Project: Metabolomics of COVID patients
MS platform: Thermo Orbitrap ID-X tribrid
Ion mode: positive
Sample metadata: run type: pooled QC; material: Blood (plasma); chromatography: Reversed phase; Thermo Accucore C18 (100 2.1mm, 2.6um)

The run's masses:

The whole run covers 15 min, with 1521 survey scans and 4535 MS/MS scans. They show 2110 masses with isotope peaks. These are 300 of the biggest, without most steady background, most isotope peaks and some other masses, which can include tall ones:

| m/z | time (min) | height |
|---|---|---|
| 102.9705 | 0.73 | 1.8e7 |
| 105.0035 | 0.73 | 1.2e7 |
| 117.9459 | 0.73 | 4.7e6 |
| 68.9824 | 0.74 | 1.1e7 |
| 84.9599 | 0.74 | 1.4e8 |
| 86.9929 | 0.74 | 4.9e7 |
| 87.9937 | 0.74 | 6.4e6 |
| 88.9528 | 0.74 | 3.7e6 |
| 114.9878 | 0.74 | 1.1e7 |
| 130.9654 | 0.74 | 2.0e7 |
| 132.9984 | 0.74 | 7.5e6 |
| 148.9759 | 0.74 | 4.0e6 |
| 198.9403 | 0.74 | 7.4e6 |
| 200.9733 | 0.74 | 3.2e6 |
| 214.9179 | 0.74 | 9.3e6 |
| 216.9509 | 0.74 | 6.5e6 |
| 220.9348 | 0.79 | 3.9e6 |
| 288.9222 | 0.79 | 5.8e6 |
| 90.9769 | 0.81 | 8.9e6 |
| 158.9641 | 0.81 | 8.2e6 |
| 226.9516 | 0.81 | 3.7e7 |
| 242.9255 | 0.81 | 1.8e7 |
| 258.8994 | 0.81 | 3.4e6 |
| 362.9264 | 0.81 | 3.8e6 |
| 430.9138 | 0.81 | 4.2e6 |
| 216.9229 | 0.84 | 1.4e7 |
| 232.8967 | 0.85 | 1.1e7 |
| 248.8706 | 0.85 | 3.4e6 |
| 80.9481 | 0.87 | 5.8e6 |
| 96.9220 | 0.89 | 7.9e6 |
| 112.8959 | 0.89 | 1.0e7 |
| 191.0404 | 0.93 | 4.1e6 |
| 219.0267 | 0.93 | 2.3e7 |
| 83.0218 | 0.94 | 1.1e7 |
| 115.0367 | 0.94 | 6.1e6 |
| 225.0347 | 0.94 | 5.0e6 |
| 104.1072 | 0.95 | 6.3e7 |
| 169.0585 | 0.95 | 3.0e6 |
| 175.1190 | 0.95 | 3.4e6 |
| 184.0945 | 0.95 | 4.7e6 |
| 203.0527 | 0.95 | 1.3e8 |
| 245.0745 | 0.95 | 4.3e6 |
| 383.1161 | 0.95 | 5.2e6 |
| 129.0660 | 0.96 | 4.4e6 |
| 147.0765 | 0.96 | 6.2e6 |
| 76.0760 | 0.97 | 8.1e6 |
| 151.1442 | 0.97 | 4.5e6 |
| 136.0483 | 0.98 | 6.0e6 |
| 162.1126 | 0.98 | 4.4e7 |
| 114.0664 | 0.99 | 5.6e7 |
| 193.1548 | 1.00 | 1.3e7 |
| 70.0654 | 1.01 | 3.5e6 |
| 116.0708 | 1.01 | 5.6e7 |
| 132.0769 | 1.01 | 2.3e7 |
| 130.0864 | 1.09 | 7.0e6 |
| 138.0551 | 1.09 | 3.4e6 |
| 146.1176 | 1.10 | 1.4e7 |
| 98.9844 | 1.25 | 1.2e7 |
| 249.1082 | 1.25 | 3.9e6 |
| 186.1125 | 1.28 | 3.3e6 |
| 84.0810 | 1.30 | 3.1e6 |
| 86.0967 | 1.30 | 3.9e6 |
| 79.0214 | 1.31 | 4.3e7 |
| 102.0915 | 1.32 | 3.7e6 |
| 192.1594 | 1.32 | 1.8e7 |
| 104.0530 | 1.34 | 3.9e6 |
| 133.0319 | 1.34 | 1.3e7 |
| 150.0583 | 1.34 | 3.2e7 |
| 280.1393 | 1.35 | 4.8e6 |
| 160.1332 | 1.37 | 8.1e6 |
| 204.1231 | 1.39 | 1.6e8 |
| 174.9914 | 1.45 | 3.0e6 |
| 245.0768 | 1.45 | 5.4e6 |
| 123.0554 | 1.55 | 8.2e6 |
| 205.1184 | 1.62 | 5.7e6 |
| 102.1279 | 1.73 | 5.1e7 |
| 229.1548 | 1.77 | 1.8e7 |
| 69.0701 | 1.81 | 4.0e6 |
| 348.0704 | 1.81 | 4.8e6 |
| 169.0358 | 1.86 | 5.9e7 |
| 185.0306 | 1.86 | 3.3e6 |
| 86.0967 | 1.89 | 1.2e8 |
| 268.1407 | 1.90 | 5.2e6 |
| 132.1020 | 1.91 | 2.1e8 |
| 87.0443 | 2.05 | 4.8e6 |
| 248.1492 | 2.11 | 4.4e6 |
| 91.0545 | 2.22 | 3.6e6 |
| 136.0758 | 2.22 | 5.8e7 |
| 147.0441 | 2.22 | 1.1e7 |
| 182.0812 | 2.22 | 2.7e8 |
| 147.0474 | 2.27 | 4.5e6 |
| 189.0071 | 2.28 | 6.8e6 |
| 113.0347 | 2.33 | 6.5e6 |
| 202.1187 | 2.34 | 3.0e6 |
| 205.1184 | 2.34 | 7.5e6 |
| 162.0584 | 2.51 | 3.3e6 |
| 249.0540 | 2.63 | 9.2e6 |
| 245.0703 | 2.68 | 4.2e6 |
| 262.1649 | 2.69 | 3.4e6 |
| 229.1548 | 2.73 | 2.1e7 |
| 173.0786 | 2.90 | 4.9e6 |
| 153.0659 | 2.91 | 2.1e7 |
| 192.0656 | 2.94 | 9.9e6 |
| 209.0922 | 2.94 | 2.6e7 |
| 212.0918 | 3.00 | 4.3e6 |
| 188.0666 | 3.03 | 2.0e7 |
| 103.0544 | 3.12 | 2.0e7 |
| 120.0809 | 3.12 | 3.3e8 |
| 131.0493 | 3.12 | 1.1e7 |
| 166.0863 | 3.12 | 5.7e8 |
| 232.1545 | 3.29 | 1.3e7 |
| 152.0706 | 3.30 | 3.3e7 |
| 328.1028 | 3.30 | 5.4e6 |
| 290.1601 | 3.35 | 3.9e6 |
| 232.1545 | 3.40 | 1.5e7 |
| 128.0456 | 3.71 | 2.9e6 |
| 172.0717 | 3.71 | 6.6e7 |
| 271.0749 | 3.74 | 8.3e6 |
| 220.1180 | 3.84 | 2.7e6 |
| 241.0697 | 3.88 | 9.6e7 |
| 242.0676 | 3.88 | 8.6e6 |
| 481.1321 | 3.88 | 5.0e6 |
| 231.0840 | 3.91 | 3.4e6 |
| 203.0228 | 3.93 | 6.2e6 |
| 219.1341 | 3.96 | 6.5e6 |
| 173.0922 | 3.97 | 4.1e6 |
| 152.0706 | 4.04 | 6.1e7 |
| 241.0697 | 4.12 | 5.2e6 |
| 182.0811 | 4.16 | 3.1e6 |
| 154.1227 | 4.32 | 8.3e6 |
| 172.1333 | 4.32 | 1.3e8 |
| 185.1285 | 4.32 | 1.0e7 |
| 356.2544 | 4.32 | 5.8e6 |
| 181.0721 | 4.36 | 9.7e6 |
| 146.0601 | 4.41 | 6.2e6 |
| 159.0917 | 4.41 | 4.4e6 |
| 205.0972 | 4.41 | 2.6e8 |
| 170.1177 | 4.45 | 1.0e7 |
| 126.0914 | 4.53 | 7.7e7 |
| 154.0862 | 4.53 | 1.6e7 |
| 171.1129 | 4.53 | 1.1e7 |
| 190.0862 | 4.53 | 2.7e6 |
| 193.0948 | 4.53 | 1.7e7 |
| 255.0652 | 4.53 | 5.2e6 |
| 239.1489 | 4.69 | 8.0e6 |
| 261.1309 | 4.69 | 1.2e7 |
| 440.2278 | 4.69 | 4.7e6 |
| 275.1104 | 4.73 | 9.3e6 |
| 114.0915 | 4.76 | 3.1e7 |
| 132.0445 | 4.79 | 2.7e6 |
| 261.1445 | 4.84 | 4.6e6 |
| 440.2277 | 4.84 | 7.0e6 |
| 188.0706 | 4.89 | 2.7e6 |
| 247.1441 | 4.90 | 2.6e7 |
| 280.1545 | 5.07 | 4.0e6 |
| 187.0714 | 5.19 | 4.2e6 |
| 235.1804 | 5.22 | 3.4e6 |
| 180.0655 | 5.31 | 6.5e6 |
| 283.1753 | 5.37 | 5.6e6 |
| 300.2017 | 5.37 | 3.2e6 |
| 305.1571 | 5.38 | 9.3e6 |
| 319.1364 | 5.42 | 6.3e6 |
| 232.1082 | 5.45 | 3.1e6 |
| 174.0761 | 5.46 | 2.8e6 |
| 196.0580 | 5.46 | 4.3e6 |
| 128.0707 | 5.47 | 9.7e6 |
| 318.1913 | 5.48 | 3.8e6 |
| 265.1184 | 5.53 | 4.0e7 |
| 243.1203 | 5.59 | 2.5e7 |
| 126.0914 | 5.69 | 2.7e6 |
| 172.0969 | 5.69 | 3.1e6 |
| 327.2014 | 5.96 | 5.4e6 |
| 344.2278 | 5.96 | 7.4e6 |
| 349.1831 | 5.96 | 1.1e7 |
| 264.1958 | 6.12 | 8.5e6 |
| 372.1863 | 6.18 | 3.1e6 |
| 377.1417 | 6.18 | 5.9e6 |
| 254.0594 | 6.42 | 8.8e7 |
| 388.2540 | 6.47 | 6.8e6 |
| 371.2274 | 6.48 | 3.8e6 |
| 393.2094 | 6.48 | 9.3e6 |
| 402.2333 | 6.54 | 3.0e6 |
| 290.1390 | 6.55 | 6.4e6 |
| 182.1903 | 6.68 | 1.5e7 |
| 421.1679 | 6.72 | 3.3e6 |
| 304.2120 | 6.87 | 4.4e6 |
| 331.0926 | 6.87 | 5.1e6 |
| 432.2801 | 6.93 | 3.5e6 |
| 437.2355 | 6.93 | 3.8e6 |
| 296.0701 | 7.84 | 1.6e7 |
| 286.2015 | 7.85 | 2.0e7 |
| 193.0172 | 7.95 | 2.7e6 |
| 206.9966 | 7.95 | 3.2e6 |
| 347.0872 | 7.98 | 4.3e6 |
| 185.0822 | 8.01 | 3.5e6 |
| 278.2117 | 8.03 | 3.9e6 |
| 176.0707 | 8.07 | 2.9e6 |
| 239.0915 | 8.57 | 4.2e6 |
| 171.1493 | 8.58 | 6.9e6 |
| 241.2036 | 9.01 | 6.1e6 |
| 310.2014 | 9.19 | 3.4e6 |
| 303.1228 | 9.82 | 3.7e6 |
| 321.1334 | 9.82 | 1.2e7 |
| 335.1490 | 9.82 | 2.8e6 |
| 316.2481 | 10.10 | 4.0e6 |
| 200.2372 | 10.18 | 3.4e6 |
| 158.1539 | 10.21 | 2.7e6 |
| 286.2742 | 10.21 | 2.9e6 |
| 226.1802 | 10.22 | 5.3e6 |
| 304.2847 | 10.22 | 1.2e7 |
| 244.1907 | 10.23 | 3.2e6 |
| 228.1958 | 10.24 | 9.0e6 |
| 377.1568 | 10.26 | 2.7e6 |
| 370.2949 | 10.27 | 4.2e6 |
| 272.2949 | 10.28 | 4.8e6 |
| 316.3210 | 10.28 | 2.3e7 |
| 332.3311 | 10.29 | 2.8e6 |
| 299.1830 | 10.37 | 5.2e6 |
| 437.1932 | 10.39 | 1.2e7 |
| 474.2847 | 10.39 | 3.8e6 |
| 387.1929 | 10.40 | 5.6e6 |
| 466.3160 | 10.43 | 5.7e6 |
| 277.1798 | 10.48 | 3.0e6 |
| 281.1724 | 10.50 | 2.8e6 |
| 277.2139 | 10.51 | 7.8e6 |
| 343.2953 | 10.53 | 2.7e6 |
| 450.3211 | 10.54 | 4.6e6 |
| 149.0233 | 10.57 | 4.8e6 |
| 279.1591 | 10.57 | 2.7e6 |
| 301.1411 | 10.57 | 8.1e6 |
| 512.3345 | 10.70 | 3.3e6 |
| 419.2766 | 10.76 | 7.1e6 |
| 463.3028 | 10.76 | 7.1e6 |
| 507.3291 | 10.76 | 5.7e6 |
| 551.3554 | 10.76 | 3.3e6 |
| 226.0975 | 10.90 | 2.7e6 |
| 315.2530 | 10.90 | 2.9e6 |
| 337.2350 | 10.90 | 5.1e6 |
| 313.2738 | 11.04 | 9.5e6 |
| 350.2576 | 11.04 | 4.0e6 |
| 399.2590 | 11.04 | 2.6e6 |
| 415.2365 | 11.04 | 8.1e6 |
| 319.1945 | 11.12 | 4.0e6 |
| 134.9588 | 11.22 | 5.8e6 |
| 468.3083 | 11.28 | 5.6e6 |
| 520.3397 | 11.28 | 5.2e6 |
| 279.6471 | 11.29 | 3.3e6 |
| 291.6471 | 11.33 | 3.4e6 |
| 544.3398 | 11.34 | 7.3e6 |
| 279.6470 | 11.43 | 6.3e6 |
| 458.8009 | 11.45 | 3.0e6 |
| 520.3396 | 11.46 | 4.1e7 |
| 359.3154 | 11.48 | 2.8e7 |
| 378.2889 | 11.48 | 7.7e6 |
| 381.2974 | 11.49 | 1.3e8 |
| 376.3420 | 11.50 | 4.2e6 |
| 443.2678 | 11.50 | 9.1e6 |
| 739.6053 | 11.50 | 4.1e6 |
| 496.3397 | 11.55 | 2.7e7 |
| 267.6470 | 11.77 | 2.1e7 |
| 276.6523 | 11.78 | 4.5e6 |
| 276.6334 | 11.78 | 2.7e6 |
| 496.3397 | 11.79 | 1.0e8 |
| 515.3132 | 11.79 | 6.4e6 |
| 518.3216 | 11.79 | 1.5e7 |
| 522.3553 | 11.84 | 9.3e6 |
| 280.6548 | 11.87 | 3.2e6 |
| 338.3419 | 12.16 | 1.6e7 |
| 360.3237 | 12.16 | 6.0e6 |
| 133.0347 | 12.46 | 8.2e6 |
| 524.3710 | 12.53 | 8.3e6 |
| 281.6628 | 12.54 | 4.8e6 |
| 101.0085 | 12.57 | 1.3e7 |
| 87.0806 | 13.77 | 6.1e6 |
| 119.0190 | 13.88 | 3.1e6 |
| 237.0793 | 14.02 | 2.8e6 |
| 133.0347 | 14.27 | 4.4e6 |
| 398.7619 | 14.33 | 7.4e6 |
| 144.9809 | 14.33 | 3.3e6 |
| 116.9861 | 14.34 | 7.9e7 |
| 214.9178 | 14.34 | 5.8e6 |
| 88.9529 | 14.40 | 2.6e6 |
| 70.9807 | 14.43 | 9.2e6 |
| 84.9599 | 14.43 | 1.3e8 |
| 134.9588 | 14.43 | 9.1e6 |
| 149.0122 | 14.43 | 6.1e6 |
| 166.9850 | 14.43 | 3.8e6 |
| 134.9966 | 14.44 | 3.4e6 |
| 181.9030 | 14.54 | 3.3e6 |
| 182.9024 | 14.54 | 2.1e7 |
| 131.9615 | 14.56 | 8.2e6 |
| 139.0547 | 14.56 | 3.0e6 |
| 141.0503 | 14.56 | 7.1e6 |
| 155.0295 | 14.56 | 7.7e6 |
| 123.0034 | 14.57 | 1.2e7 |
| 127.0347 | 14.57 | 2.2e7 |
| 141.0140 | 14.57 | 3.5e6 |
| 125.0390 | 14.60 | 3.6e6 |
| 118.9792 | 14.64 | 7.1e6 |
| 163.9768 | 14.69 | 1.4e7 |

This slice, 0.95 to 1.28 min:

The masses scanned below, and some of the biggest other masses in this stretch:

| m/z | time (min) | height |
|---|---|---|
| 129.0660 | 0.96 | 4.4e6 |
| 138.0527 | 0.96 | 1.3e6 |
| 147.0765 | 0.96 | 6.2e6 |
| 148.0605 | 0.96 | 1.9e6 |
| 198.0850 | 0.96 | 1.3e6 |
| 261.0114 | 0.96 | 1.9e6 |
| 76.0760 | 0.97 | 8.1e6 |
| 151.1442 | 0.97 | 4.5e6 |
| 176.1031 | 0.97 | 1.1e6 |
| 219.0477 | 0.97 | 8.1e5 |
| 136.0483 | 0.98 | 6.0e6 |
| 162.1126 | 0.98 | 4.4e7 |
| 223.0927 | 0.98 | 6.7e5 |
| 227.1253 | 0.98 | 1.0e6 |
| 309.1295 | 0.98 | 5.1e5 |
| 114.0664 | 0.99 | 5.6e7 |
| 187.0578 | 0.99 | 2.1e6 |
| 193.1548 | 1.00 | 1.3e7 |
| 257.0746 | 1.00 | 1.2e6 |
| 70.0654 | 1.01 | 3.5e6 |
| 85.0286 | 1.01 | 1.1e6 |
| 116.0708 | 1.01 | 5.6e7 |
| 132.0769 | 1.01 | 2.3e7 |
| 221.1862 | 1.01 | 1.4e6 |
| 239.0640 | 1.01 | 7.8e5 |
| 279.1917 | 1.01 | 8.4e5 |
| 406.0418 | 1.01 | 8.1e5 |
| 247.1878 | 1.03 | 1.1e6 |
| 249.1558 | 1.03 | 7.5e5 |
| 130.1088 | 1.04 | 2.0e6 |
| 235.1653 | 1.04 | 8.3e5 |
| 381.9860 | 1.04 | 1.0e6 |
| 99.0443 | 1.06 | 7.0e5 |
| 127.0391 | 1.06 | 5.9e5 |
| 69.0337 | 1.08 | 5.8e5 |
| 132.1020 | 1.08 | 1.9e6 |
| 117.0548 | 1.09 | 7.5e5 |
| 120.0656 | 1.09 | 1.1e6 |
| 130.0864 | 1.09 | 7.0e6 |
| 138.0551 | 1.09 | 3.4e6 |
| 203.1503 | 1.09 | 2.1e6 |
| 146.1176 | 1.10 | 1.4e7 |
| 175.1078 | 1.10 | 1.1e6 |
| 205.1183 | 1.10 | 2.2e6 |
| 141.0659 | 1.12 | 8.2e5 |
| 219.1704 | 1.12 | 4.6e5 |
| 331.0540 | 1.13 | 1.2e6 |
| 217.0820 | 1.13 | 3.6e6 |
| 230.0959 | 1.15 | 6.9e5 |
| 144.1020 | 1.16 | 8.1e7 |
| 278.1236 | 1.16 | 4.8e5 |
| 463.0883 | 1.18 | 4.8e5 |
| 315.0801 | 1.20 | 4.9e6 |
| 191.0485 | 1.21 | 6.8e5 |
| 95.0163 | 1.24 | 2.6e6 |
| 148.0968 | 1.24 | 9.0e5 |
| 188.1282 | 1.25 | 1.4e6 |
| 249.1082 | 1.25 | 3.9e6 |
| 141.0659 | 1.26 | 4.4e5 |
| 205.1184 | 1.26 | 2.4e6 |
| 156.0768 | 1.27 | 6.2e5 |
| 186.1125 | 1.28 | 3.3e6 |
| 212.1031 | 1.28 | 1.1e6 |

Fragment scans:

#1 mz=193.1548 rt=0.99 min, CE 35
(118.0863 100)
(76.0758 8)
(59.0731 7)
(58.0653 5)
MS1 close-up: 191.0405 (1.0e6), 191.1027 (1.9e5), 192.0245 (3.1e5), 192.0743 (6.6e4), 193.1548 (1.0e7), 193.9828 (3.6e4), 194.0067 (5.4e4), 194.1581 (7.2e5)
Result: The ion is C8H21N2O3+. This ion alone may not settle the call. Estimated probability 0.92.
Annotated peaks:
- 118.0863 = C5H12NO2+ (C3H9NO lost)
- 76.0758 = C3H10NO+ (C5H11NO2 lost)
- 58.0653 = C3H8N+ (C5H13NO3 lost)

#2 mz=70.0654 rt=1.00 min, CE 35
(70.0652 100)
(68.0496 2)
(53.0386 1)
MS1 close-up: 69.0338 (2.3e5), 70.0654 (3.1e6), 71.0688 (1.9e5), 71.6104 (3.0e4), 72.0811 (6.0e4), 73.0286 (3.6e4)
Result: The ion is C4H8N+.

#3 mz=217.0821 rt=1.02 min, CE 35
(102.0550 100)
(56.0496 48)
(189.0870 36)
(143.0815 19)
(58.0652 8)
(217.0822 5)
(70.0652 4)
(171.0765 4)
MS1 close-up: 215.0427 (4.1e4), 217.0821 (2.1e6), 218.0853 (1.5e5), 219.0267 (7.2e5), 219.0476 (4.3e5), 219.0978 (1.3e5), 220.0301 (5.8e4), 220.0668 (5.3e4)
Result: Ion C8H13N2O5+, likely [M+H]+ of C8H12N2O5; structure open. Estimated probability 0.80. Class: Carboxylic acids and derivatives.
Annotated peaks:
- 217.0822 = C8H13N2O5+ precursor
- 189.0870 = C7H13N2O4+ (CO lost)
- 171.0765 = C7H11N2O3+ (CH2O2 lost)
- 143.0815 = C6H11N2O2+ (C2H2O3 lost)
- 102.0550 = C4H8NO2+ (C4H5NO3 lost)
- 70.0652 = C4H8N+ (C4H5NO5 lost)
- 58.0652 = C3H8N+ (C5H5NO5 lost)
- 56.0496 = C3H6N+ (C5H7NO5 lost)
Possible structures (probability):
- 2-[4-(carboxymethyl)-3-oxopiperazin-1-yl]acetic acid, O=C(O)CN1CCN(CC(=O)O)C(=O)C1 as [M+H]+: 0.29
- Ethylenediaminetriacetic acid, O=C(O)CNCCN(CC(=O)O)CC(=O)O as [M+H-H2O]+: 0.18
- none of these: 0.53

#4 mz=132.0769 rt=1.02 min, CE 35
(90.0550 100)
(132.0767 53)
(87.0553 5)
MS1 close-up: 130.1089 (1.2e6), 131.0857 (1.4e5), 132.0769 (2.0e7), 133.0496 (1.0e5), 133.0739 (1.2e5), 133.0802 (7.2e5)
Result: Likely Creatine, CN(CC(=O)O)C(=N)N (C4H9N3O2, [M+H]+). Estimated probability 0.86. Class: Carboxylic acids and derivatives.
Annotated peaks:
- 132.0767 = C4H10N3O2+ precursor
- 90.0550 = C3H8NO2+ (CH2N2 lost)
- 87.0553 = C3H7N2O+ (CH3NO lost)
Possible structures for C4H9N3O2 [M+H]+ (probability):
- Creatine, CN(CC(=O)O)C(=N)N: 0.86
- none of these: 0.14

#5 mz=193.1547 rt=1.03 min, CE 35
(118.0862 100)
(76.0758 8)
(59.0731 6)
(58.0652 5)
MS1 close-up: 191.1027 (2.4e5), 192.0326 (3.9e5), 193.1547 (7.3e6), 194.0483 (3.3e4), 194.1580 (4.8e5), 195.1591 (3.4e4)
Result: The ion is C8H21N2O3+. This ion alone may not settle the call. Estimated probability 0.94.
Annotated peaks:
- 118.0862 = C5H12NO2+ (C3H9NO lost)
- 76.0758 = C3H10NO+ (C5H11NO2 lost)
- 58.0652 = C3H8N+ (C5H13NO3 lost)

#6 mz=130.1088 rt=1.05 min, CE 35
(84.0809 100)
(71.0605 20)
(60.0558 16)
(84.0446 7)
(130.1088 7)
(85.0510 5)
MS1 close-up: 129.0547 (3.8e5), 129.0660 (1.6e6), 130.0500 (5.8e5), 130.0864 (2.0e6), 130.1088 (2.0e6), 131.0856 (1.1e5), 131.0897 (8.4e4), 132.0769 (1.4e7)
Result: Ion C4H12N5+, likely [M+H]+ of C4H11N5; structure open. Much of the strong signal is not assigned to this ion. The spectrum may be mixed.

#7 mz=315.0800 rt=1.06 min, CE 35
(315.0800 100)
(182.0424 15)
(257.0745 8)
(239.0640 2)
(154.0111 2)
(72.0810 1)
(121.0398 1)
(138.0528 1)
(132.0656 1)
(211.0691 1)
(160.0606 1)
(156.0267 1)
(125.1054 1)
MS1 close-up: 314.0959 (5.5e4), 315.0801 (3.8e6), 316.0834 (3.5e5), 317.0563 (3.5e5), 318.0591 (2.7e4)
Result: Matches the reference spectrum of EDTA. Formula C10H16N2O8, ion [M+Na]+, structure O=C(O)CN(CCN(CC(=O)O)CC(=O)O)CC(=O)O. Class: Organic acids and derivatives > Carboxylic acids and derivatives.
Annotated peaks:
- 315.0800 = C10H16N2NaO8+ precursor
- 257.0745 = C8H14N2NaO6+ (C2H2O2 lost)
- 239.0640 = C8H12N2NaO5+ (C2H4O3 lost)
- 182.0424 = C6H9NNaO4+ (C4H7NO4 lost)
- 156.0267 = C4H7NNaO4+ (C6H9NO4 lost)
- 154.0111 = C4H5NNaO4+ (C6H11NO4 lost)
- 138.0528 = C5H9NNaO2+ (C5H7NO6 lost)
- 72.0810 = C4H10N+

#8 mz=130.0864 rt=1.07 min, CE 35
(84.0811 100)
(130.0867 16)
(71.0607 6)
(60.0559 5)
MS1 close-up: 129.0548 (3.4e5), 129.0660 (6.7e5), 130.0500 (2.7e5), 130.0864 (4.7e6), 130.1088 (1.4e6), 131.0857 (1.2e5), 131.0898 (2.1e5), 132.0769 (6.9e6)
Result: Ion C6H12NO2+, likely [M+H]+ of C6H11NO2; structure open. Estimated probability 0.98. Class: Carboxylic acids and derivatives.
Annotated peaks:
- 130.0867 = C6H12NO2+ precursor
- 84.0811 = C5H10N+ (CH2O2 lost)
Possible structures for C6H11NO2 [M+H]+ (probability):
- Pipecolic acid, O=C(O)C1CCCCN1: 0.38
- cycloleucine, NC1(C(=O)O)CCCC1: 0.04
- N-Methyl-L-proline, CN1CCCC1C(=O)O: 0.04
- none of these: 0.54

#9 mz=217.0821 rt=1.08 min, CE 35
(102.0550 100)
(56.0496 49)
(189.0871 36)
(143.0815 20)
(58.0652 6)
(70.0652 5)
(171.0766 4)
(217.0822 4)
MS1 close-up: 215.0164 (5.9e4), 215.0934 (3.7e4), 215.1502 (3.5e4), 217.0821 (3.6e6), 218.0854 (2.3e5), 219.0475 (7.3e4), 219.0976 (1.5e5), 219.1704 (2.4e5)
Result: Ion C8H13N2O5+, likely [M+H]+ of C8H12N2O5; structure open. Estimated probability 0.80. Class: Carboxylic acids and derivatives.
Annotated peaks:
- 217.0822 = C8H13N2O5+ precursor
- 189.0871 = C7H13N2O4+ (CO lost)
- 171.0766 = C7H11N2O3+ (CH2O2 lost)
- 143.0815 = C6H11N2O2+ (C2H2O3 lost)
- 102.0550 = C4H8NO2+ (C4H5NO3 lost)
- 70.0652 = C4H8N+ (C4H5NO5 lost)
- 58.0652 = C3H8N+ (C5H5NO5 lost)
- 56.0496 = C3H6N+ (C5H7NO5 lost)
Possible structures (probability):
- 2-[4-(carboxymethyl)-3-oxopiperazin-1-yl]acetic acid, O=C(O)CN1CCN(CC(=O)O)C(=O)C1 as [M+H]+: 0.29
- Ethylenediaminetriacetic acid, O=C(O)CNCCN(CC(=O)O)CC(=O)O as [M+H-H2O]+: 0.18
- none of these: 0.53

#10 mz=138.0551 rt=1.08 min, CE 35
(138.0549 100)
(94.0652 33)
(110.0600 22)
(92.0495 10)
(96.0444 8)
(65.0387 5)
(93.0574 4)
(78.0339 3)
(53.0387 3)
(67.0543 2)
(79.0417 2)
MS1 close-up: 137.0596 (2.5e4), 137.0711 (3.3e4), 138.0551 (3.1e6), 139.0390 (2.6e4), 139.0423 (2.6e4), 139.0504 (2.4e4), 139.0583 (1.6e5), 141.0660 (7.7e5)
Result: The ion is C7H8NO2+. Estimated probability 1.00. Class: Pyridines and derivatives.
Annotated peaks:
- 138.0549 = C7H8NO2+ precursor
- 110.0600 = C6H8NO+ (CO lost)
- 96.0444 = C5H6NO+ (C2H2O lost)
- 94.0652 = C6H8N+ (CO2 lost)
- 93.0574 = C6H7N+•
- 92.0495 = C6H6N+ (CH2O2 lost)
- 78.0339 = C5H4N+ (C2H4O2 lost)
- 67.0543 = C5H7+ (C2HNO2 lost)
- 65.0387 = C5H5+ (C2H3NO2 lost)
- 53.0387 = C4H5+ (C3H3NO2 lost)

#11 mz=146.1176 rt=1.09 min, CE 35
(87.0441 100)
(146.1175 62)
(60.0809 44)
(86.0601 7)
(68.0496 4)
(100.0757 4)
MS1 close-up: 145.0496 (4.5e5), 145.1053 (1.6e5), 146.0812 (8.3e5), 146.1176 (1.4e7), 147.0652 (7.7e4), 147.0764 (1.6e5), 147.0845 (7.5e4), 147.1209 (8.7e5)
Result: The ion is C7H16NO2+. Estimated probability 1.00.
Annotated peaks:
- 146.1175 = C7H16NO2+ precursor
- 100.0757 = C5H10NO+ (C2H6O lost)
- 87.0441 = C4H7O2+ (C3H9N lost)
- 86.0601 = C4H8NO+ (C3H8O lost)
- 68.0496 = C4H6N+
- 60.0809 = C3H10N+ (C4H6O2 lost)

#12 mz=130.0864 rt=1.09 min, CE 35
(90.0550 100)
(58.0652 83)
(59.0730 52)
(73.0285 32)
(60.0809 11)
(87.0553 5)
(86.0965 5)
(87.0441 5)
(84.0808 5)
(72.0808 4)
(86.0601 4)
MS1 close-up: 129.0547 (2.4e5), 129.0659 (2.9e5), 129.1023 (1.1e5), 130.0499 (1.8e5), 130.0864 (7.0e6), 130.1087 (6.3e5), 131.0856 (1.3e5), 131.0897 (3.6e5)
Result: The ion is C6H12NO2+. Estimated probability 0.95.
Annotated peaks:
- 90.0550 = C3H8NO2+ (C3H4 lost)
- 87.0441 = C4H7O2+ (C2H5N lost)
- 86.0965 = C5H12N+ (CO2 lost)
- 86.0601 = C4H8NO+ (C2H4O lost)
- 84.0808 = C5H10N+ (CH2O2 lost)
- 73.0285 = C3H5O2+ (C3H7N lost)
- 72.0808 = C4H10N+ (C2H2O2 lost)
- 60.0809 = C3H10N+ (C3H2O2 lost)
- 58.0652 = C3H8N+ (C3H4O2 lost)
Possible structures for C6H12NO2 [M]+ (probability):
- C[N+](C)(C)CC(=O)C=O (in silico): 0.07
- CC(=O)C(=O)[N+](C)(C)C (in silico): 0.04
- none of these: 0.89

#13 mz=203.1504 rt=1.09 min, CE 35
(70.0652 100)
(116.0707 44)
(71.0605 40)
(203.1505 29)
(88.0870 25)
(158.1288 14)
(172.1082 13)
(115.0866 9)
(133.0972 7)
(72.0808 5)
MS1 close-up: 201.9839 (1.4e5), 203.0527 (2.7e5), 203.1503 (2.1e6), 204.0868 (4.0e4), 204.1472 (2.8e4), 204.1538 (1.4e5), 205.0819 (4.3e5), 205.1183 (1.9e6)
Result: Level 2: Symmetric dimethylarginine | C8H18N4O2 | [M+H]+ | CN=C(NC)NCCCC(N)C(=O)O. Belongs to Organic acids and derivatives / Carboxylic acids and derivatives.
Annotated peaks:
- 203.1505 = C8H19N4O2+ precursor
- 172.1082 = C7H14N3O2+ (CH5N lost)
- 158.1288 = C7H16N3O+ (CH3NO lost)
- 133.0972 = C5H13N2O2+ (C3H6N2 lost)
- 116.0707 = C5H10NO2+ (C3H9N3 lost)
- 115.0866 = C5H11N2O+ (C3H8N2O lost)
- 88.0870 = C3H10N3+ (C5H9NO2 lost)
- 72.0808 = C4H10N+ (C4H9N3O2 lost)
- 71.0605 = C3H7N2+ (C5H12N2O2 lost)
- 70.0652 = C4H8N+ (C4H11N3O2 lost)

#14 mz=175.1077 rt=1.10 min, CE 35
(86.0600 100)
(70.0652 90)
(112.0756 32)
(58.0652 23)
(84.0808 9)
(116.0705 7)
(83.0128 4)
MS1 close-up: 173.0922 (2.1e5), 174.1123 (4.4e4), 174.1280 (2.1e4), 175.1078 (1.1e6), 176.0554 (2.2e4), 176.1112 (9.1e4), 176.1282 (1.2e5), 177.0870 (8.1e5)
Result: Ion C7H15N2O3+, likely [M+H]+ of C7H14N2O3; structure open. Estimated probability 0.79. Class: Carboxylic acids and derivatives.
Annotated peaks:
- 116.0705 = C5H10NO2+ (C2H5NO lost)
- 112.0756 = C6H10NO+ (CH5NO2 lost)
- 86.0600 = C4H8NO+ (C3H7NO2 lost)
- 84.0808 = C5H10N+ (C2H5NO3 lost)
- 83.0128 = C4H3O2+
- 70.0652 = C4H8N+ (C3H7NO3 lost)
- 58.0652 = C3H8N+ (C4H7NO3 lost)

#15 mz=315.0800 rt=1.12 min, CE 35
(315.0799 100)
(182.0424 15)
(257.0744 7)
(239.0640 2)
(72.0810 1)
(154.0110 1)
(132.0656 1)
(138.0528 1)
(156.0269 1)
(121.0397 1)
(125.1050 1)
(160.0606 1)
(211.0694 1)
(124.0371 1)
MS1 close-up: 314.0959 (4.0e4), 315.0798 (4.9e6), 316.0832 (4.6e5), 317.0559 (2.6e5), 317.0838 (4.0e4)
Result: [M+Na]+ of EDTA (C10H16N2O8); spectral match. O=C(O)CN(CCN(CC(=O)O)CC(=O)O)CC(=O)O.
Annotated peaks:
- 315.0799 = C10H16N2NaO8+ precursor
- 257.0744 = C8H14N2NaO6+ (C2H2O2 lost)
- 239.0640 = C8H12N2NaO5+ (C2H4O3 lost)
- 182.0424 = C6H9NNaO4+ (C4H7NO4 lost)
- 156.0269 = C4H7NNaO4+ (C6H9NO4 lost)
- 154.0110 = C4H5NNaO4+ (C6H11NO4 lost)
- 138.0528 = C5H9NNaO2+ (C5H7NO6 lost)
- 72.0810 = C4H10N+

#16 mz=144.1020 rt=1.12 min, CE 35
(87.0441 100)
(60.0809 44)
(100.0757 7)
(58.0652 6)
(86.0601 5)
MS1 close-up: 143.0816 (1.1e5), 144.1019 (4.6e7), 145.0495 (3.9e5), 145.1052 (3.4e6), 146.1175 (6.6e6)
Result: The ion is C7H14NO2+. Estimated probability 0.98.
Annotated peaks:
- 100.0757 = C5H10NO+ (C2H4O lost)
- 87.0441 = C4H7O2+ (C3H7N lost)
- 86.0601 = C4H8NO+ (C3H6O lost)
- 60.0809 = C3H10N+ (C4H4O2 lost)
- 58.0652 = C3H8N+ (C4H6O2 lost)

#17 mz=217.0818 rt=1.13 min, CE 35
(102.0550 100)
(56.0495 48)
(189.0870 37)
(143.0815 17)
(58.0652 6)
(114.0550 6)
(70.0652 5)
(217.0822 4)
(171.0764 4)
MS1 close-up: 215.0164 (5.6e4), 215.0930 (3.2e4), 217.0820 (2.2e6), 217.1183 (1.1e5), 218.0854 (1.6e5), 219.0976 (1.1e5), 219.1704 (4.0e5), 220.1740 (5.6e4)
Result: Ion C8H13N2O5+, likely [M+H]+ of C8H12N2O5; structure open. Estimated probability 0.80. Class: Carboxylic acids and derivatives.
Annotated peaks:
- 217.0822 = C8H13N2O5+ precursor
- 189.0870 = C7H13N2O4+ (CO lost)
- 171.0764 = C7H11N2O3+ (CH2O2 lost)
- 143.0815 = C6H11N2O2+ (C2H2O3 lost)
- 114.0550 = C5H8NO2+ (C3H5NO3 lost)
- 102.0550 = C4H8NO2+ (C4H5NO3 lost)
- 70.0652 = C4H8N+ (C4H5NO5 lost)
- 58.0652 = C3H8N+ (C5H5NO5 lost)
- 56.0495 = C3H6N+ (C5H7NO5 lost)
Possible structures (probability):
- 2-[4-(carboxymethyl)-3-oxopiperazin-1-yl]acetic acid, O=C(O)CN1CCN(CC(=O)O)C(=O)C1 as [M+H]+: 0.29
- Ethylenediaminetriacetic acid, O=C(O)CNCCN(CC(=O)O)CC(=O)O as [M+H-H2O]+: 0.18
- none of these: 0.53

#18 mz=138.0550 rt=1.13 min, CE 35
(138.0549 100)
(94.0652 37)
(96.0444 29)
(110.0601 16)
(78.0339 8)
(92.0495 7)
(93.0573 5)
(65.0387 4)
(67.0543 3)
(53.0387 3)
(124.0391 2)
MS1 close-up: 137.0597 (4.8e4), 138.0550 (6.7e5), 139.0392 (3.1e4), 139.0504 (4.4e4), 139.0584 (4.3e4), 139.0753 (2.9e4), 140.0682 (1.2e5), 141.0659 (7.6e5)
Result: The ion is C7H8NO2+. Estimated probability 1.00. Class: Pyridines and derivatives.
Annotated peaks:
- 138.0549 = C7H8NO2+ precursor
- 124.0391 = C6H6NO2+ (CH2 lost)
- 110.0601 = C6H8NO+ (CO lost)
- 96.0444 = C5H6NO+ (C2H2O lost)
- 94.0652 = C6H8N+ (CO2 lost)
- 93.0573 = C6H7N+•
- 92.0495 = C6H6N+ (CH2O2 lost)
- 78.0339 = C5H4N+ (C2H4O2 lost)
- 67.0543 = C5H7+ (C2HNO2 lost)
- 65.0387 = C5H5+ (C2H3NO2 lost)
- 53.0387 = C4H5+ (C3H3NO2 lost)

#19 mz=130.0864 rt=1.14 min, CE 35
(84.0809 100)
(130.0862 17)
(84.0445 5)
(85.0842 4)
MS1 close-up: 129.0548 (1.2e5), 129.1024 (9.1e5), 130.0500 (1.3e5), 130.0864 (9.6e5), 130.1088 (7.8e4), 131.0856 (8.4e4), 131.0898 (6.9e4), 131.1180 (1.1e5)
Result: Ion C6H12NO2+, likely [M+H]+ of C6H11NO2; structure open. Estimated probability 0.98. Class: Carboxylic acids and derivatives.
Annotated peaks:
- 130.0862 = C6H12NO2+ precursor
- 84.0809 = C5H10N+ (CH2O2 lost)
- 84.0445 = C4H6NO+ (C2H6O lost)
Possible structures for C6H11NO2 [M+H]+ (probability):
- Pipecolic acid, O=C(O)C1CCCCN1: 0.38
- cycloleucine, NC1(C(=O)O)CCCC1: 0.04
- N-Methyl-L-proline, CN1CCCC1C(=O)O: 0.04
- none of these: 0.54

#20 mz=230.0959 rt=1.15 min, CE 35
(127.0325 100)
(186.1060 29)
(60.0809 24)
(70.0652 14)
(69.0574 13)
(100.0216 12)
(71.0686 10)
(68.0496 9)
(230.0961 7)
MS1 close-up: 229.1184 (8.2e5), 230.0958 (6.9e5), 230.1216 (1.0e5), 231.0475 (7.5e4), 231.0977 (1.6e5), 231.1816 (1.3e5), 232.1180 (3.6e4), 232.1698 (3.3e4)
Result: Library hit: Ergothioneine; C9H15N3O2S; [M+H]+; C[N+](C)(C)C(Cc1cnc([S-])[nH]1)C(=O)O.
Annotated peaks:
- 230.0961 = C9H16N3O2S+ precursor
- 186.1060 = C8H16N3S+ (CO2 lost)
- 127.0325 = C5H7N2S+ (C4H9NO2 lost)
- 100.0216 = C4H6NS+ (C5H10N2O2 lost)
- 68.0496 = C4H6N+ (C5H10N2O2S lost)
- 60.0809 = C3H10N+ protonated trimethylamine

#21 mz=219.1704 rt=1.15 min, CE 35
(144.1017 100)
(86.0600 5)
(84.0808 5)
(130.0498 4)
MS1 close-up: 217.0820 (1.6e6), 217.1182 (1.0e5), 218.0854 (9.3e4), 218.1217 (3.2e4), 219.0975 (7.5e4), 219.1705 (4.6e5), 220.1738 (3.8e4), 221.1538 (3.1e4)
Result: Best ion formula, uncertain: C10H23N2O3+. Estimated probability 0.81.
Annotated peaks:
- 144.1017 = C7H14NO2+ (C3H9NO lost)
- 86.0600 = C4H8NO+ (C6H15NO2 lost)
- 84.0808 = C5H10N+ (C5H13NO3 lost)

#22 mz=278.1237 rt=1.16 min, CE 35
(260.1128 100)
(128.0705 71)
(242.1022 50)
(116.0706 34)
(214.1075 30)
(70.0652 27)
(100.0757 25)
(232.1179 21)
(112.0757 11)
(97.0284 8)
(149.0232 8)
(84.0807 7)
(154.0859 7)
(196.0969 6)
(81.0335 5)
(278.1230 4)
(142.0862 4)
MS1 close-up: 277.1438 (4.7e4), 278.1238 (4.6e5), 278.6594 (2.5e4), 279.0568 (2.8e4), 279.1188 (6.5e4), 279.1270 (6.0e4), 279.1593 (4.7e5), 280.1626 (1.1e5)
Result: Ion C11H20NO7+, likely [M+H]+ of C11H19NO7; structure open. Estimated probability 0.98. Class: Carboxylic acids and derivatives.
Annotated peaks:
- 278.1230 = C11H20NO7+ precursor
- 260.1128 = C11H18NO6+ (H2O lost)
- 242.1022 = C11H16NO5+ (2 H2O lost)
- 232.1179 = C10H18NO5+ (CH2O2 lost)
- 214.1075 = C10H16NO4+ (CH2O2 + H2O lost)
- 196.0969 = C10H14NO3+
- 154.0859 = C8H12NO2+ (C3H8O5 lost)
- 149.0232 = C8H5O3+
- 142.0862 = C7H12NO2+ (C4H8O5 lost)
- 128.0705 = C6H10NO2+ (C5H10O5 lost)
- 116.0706 = C5H10NO2+ (C6H10O5 lost)
- 112.0757 = C6H10NO+ (C5H10O6 lost)
- 100.0757 = C5H10NO+ (C6H10O6 lost)
- 97.0284 = C5H5O2+ (C6H15NO5 lost)
- 84.0807 = C5H10N+ (C6H10O7 lost)
- 81.0335 = C5H5O+ (C6H15NO6 lost)
- 70.0652 = C4H8N+
Possible structures for C11H19NO7 [M+H]+ (probability):
- O=C(O)C1CCCN1CC1(O)OCC(O)C(O)C1O: 0.09
- N-(1-Deoxy-1-fructosyl)proline, O=C(O)C1CCCN1CC1(O)OC(CO)C(O)C1O: 0.07
- O=C(O)C1CCCN1C1C(O)OC(CO)C(O)C1O: 0.04
- O=CC(O)C(O)C(O)C(O)CN1CCCC1C(=O)O (in silico): 0.03
- none of these: 0.77

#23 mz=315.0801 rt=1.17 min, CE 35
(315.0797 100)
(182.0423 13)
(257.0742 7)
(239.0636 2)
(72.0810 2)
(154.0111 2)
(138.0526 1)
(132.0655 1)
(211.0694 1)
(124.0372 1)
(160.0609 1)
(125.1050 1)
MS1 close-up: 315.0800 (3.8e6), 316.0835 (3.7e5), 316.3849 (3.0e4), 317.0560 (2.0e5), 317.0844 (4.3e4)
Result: [M+Na]+, C10H16N2O8, O=C(O)CN(CCN(CC(=O)O)CC(=O)O)CC(=O)O, EDTA [level 2]. Compound class: Carboxylic acids and derivatives.
Annotated peaks:
- 315.0797 = C10H16N2NaO8+ precursor
- 257.0742 = C8H14N2NaO6+ (C2H2O2 lost)
- 239.0636 = C8H12N2NaO5+ (C2H4O3 lost)
- 182.0423 = C6H9NNaO4+ (C4H7NO4 lost)
- 154.0111 = C4H5NNaO4+ (C6H11NO4 lost)
- 138.0526 = C5H9NNaO2+ (C5H7NO6 lost)
- 72.0810 = C4H10N+

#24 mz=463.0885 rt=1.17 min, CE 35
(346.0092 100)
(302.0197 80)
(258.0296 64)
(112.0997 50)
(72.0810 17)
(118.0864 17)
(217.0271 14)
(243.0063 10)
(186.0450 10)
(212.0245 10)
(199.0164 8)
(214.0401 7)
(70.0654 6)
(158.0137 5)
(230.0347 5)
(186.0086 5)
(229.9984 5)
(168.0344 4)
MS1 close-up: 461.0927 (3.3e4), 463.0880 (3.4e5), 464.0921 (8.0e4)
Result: Fragments with one fitting formula: 118.0864 C5H12NO2+, 72.0810 C4H10N+, 70.0654 C4H8N+.

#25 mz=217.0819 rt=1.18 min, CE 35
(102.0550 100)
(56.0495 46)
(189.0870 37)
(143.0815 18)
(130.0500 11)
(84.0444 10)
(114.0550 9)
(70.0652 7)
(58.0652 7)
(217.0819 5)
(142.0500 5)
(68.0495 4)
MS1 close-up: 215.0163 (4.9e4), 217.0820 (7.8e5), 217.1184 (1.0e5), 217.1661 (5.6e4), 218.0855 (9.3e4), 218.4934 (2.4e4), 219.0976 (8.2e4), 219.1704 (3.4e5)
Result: Ion C8H13N2O5+, likely [M+H]+ of C8H12N2O5; structure open. Estimated probability 0.80. Class: Carboxylic acids and derivatives.
Annotated peaks:
- 217.0819 = C8H13N2O5+ precursor
- 189.0870 = C7H13N2O4+ (CO lost)
- 143.0815 = C6H11N2O2+ (C2H2O3 lost)
- 142.0500 = C6H8NO3+ (C2H5NO2 lost)
- 130.0500 = C5H8NO3+ (C3H5NO2 lost)
- 114.0550 = C5H8NO2+ (C3H5NO3 lost)
- 102.0550 = C4H8NO2+ (C4H5NO3 lost)
- 84.0444 = C4H6NO+ (C4H7NO4 lost)
- 70.0652 = C4H8N+ (C4H5NO5 lost)
- 68.0495 = C4H6N+ (C4H7NO5 lost)
- 58.0652 = C3H8N+ (C5H5NO5 lost)
- 56.0495 = C3H6N+ (C5H7NO5 lost)
Possible structures (probability):
- 2-[4-(carboxymethyl)-3-oxopiperazin-1-yl]acetic acid, O=C(O)CN1CCN(CC(=O)O)C(=O)C1 as [M+H]+: 0.29
- Ethylenediaminetriacetic acid, O=C(O)CNCCN(CC(=O)O)CC(=O)O as [M+H-H2O]+: 0.18
- none of these: 0.53

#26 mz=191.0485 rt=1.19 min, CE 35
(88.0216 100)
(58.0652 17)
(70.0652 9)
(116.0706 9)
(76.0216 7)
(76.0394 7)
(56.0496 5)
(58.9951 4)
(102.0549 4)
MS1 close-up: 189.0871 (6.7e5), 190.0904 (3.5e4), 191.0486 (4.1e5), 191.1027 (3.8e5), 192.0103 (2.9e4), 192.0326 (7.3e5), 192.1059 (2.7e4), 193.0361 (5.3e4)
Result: Ion C6H11N2O3S+, likely [M+H]+ of C6H10N2O3S; structure open. Estimated probability 0.94. Class: Carboxylic acids and derivatives.
Annotated peaks:
- 116.0706 = C5H10NO2+ (CHNOS lost)
- 102.0549 = C4H8NO2+ (C2H3NOS lost)
- 88.0216 = C3H6NS+ (C3H5NO3 lost)
- 76.0394 = C2H6NO2+ (C4H5NOS lost)
- 76.0216 = C2H6NS+ (C4H5NO3 lost)
- 70.0652 = C4H8N+ (C2H3NO3S lost)
- 58.9951 = C2H3S+ (C4H8N2O3 lost)
- 58.0652 = C3H8N+ (C3H3NO3S lost)
- 56.0496 = C3H6N+ (C3H5NO3S lost)
Possible structures for C6H10N2O3S [M+H]+ (probability):
- 2-[[(4R)-1,3-thiazolidine-4-carbonyl]amino]acetic acid, O=C(O)CNC(=O)C1CSCN1 (in silico): 0.22
- none of these: 0.78

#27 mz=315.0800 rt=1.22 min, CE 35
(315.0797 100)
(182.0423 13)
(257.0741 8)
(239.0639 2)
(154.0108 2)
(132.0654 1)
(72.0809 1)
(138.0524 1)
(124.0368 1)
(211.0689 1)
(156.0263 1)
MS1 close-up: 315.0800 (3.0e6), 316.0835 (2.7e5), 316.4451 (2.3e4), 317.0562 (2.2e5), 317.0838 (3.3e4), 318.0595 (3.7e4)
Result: Putatively EDTA (C10H16N2O8, [M+Na]+): O=C(O)CN(CCN(CC(=O)O)CC(=O)O)CC(=O)O.
Annotated peaks:
- 315.0797 = C10H16N2NaO8+ precursor
- 257.0741 = C8H14N2NaO6+ (C2H2O2 lost)
- 239.0639 = C8H12N2NaO5+ (C2H4O3 lost)
- 182.0423 = C6H9NNaO4+ (C4H7NO4 lost)
- 156.0263 = C4H7NNaO4+ (C6H9NO4 lost)
- 154.0108 = C4H5NNaO4+ (C6H11NO4 lost)
- 138.0524 = C5H9NNaO2+ (C5H7NO6 lost)
- 72.0809 = C4H10N+

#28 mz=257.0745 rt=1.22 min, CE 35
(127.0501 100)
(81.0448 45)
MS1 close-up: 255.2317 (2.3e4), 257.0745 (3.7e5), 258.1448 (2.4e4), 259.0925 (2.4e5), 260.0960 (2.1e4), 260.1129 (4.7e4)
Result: The ion is C8H14N2NaO6+. This ion alone may not settle the call. Estimated probability 0.91.
Annotated peaks:
- 127.0501 = C5H7N2O2+ (C3H7NaO4 lost)
- 81.0448 = C4H5N2+ (C4H9NaO6 lost)

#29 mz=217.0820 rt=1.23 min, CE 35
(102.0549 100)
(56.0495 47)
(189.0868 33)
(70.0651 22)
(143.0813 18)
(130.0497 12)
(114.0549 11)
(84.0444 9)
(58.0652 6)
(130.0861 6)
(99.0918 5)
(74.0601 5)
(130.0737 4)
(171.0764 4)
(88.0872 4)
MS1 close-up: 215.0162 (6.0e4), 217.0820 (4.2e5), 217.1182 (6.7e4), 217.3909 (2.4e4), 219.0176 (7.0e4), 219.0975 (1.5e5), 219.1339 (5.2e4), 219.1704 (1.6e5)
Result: Ion C8H13N2O5+, likely [M+H]+ of C8H12N2O5; structure open. Estimated probability 0.79. Class: Carboxylic acids and derivatives.
Annotated peaks:
- 189.0868 = C7H13N2O4+ (CO lost)
- 171.0764 = C7H11N2O3+ (CH2O2 lost)
- 143.0813 = C6H11N2O2+ (C2H2O3 lost)
- 130.0861 = C6H12NO2+ (C2HNO3 lost)
- 130.0497 = C5H8NO3+ (C3H5NO2 lost)
- 114.0549 = C5H8NO2+ (C3H5NO3 lost)
- 102.0549 = C4H8NO2+ (C4H5NO3 lost)
- 99.0918 = C5H11N2+ (C3H2O5 lost)
- 84.0444 = C4H6NO+ (C4H7NO4 lost)
- 74.0601 = C3H8NO+ (C5H5NO4 lost)
- 70.0651 = C4H8N+ (C4H5NO5 lost)
- 58.0652 = C3H8N+ (C5H5NO5 lost)
- 56.0495 = C3H6N+ (C5H7NO5 lost)
Possible structures (probability):
- 2-[4-(carboxymethyl)-3-oxopiperazin-1-yl]acetic acid, O=C(O)CN1CCN(CC(=O)O)C(=O)C1 as [M+H]+: 0.29
- Ethylenediaminetriacetic acid, O=C(O)CNCCN(CC(=O)O)CC(=O)O as [M+H-H2O]+: 0.18
- none of these: 0.53

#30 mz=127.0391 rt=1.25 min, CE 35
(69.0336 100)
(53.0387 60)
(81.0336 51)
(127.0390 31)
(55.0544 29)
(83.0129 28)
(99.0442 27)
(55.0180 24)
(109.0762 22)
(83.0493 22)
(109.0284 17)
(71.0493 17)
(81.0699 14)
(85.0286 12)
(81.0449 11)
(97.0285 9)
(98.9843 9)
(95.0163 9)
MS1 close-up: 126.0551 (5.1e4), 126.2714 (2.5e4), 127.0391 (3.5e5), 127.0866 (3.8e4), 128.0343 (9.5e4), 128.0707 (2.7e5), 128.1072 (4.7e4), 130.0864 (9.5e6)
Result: The ion is C6H7O3+. Estimated probability 1.00.
Annotated peaks:
- 127.0390 = C6H7O3+ precursor
- 109.0284 = C6H5O2+ (H2O lost)
- 99.0442 = C5H7O2+ (CO lost)
- 97.0285 = C5H5O2+ (CH2O lost)
- 85.0286 = C4H5O2+ (C2H2O lost)
- 83.0493 = C5H7O+ (CO2 lost)
- 83.0129 = C4H3O2+ (C2H4O lost)
- 81.0336 = C5H5O+ (CH2O2 lost)
- 71.0493 = C4H7O+ (C2O2 lost)
- 69.0336 = C4H5O+ (C2H2O2 lost)
- 55.0544 = C4H7+ (C2O3 lost)
- 55.0180 = C3H3O+ (C3H4O2 lost)
- 53.0387 = C4H5+ (C2H2O3 lost)

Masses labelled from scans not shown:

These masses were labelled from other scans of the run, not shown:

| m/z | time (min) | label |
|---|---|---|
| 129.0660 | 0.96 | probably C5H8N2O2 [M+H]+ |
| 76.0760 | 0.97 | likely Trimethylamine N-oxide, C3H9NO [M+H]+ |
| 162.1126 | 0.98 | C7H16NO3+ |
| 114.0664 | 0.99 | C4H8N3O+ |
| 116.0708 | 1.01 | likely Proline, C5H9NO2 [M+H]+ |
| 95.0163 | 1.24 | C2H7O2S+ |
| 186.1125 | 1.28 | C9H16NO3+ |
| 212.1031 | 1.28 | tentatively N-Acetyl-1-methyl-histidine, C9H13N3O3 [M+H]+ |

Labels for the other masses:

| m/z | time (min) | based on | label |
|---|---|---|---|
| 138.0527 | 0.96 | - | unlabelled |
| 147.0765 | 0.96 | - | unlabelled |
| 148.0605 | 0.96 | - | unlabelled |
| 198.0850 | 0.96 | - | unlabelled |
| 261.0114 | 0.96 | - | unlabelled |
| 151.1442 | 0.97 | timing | probably [2M+H]+ of the molecule that gives 76.0760 (likely Trimethylamine N-oxide) |
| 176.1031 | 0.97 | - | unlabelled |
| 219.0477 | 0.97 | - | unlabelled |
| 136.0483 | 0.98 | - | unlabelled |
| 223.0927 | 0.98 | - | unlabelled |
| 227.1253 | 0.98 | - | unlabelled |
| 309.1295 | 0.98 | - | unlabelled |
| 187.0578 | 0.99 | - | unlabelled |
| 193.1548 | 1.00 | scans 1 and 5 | probably C8H21N2O3+ |
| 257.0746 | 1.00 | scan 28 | probably C8H14N2NaO6+ |
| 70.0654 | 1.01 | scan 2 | probably C4H8N+ |
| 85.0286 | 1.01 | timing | probably an in-source fragment of the molecule that gives 127.0391 (C6H7O3+) |
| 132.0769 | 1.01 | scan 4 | likely Creatine, C4H9N3O2 [M+H]+ |
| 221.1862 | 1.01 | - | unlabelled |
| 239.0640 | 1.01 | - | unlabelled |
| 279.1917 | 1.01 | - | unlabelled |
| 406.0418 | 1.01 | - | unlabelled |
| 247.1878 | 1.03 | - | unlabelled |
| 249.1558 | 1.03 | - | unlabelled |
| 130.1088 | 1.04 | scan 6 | probably C4H11N5 [M+H]+ (the spectrum may be mixed) |
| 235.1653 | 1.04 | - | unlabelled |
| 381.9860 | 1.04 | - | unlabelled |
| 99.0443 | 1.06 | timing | probably an in-source fragment of the molecule that gives 127.0391 (C6H7O3+) |
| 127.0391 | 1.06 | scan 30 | C6H7O3+ |
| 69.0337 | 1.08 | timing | probably an in-source fragment of the molecule that gives 127.0391 (C6H7O3+) |
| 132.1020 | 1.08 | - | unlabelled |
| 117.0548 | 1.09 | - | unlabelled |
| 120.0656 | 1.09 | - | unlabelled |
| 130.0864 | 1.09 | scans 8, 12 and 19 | probably C6H11NO2 [M+H]+ |
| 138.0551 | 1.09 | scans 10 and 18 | C7H8NO2+ |
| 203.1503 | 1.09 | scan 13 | putatively Symmetric dimethylarginine, C8H18N4O2 [M+H]+ |
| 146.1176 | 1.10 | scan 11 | C7H16NO2+ |
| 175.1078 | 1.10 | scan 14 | probably C7H14N2O3 [M+H]+ |
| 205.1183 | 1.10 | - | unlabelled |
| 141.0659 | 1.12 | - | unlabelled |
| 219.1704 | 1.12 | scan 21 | tentatively C10H23N2O3+ |
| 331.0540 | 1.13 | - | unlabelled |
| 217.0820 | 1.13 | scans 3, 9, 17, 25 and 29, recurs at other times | probably C8H12N2O5 [M+H]+ (perhaps background, or a peak's tail) |
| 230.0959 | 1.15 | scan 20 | putatively Ergothioneine, C9H15N3O2S [M+H]+ |
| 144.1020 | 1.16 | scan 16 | C7H14NO2+ |
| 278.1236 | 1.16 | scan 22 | probably C11H19NO7 [M+H]+ |
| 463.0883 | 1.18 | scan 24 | unlabelled |
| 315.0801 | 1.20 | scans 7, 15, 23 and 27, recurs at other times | putatively EDTA, C10H16N2O8 [M+Na]+, usually a lab contaminant (perhaps background, or a peak's tail) |
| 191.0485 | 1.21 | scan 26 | probably C6H10N2O3S [M+H]+ |
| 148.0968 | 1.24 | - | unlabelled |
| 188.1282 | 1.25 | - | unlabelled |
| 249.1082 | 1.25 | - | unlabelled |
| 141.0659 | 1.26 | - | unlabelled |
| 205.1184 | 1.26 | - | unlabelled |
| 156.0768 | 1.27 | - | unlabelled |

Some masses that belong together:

- At 0.97 min, 2 masses probably come from one molecule, likely Trimethylamine N-oxide (C3H9NO): 76.0760 [M+H]+ and 151.1442 [2M+H]+.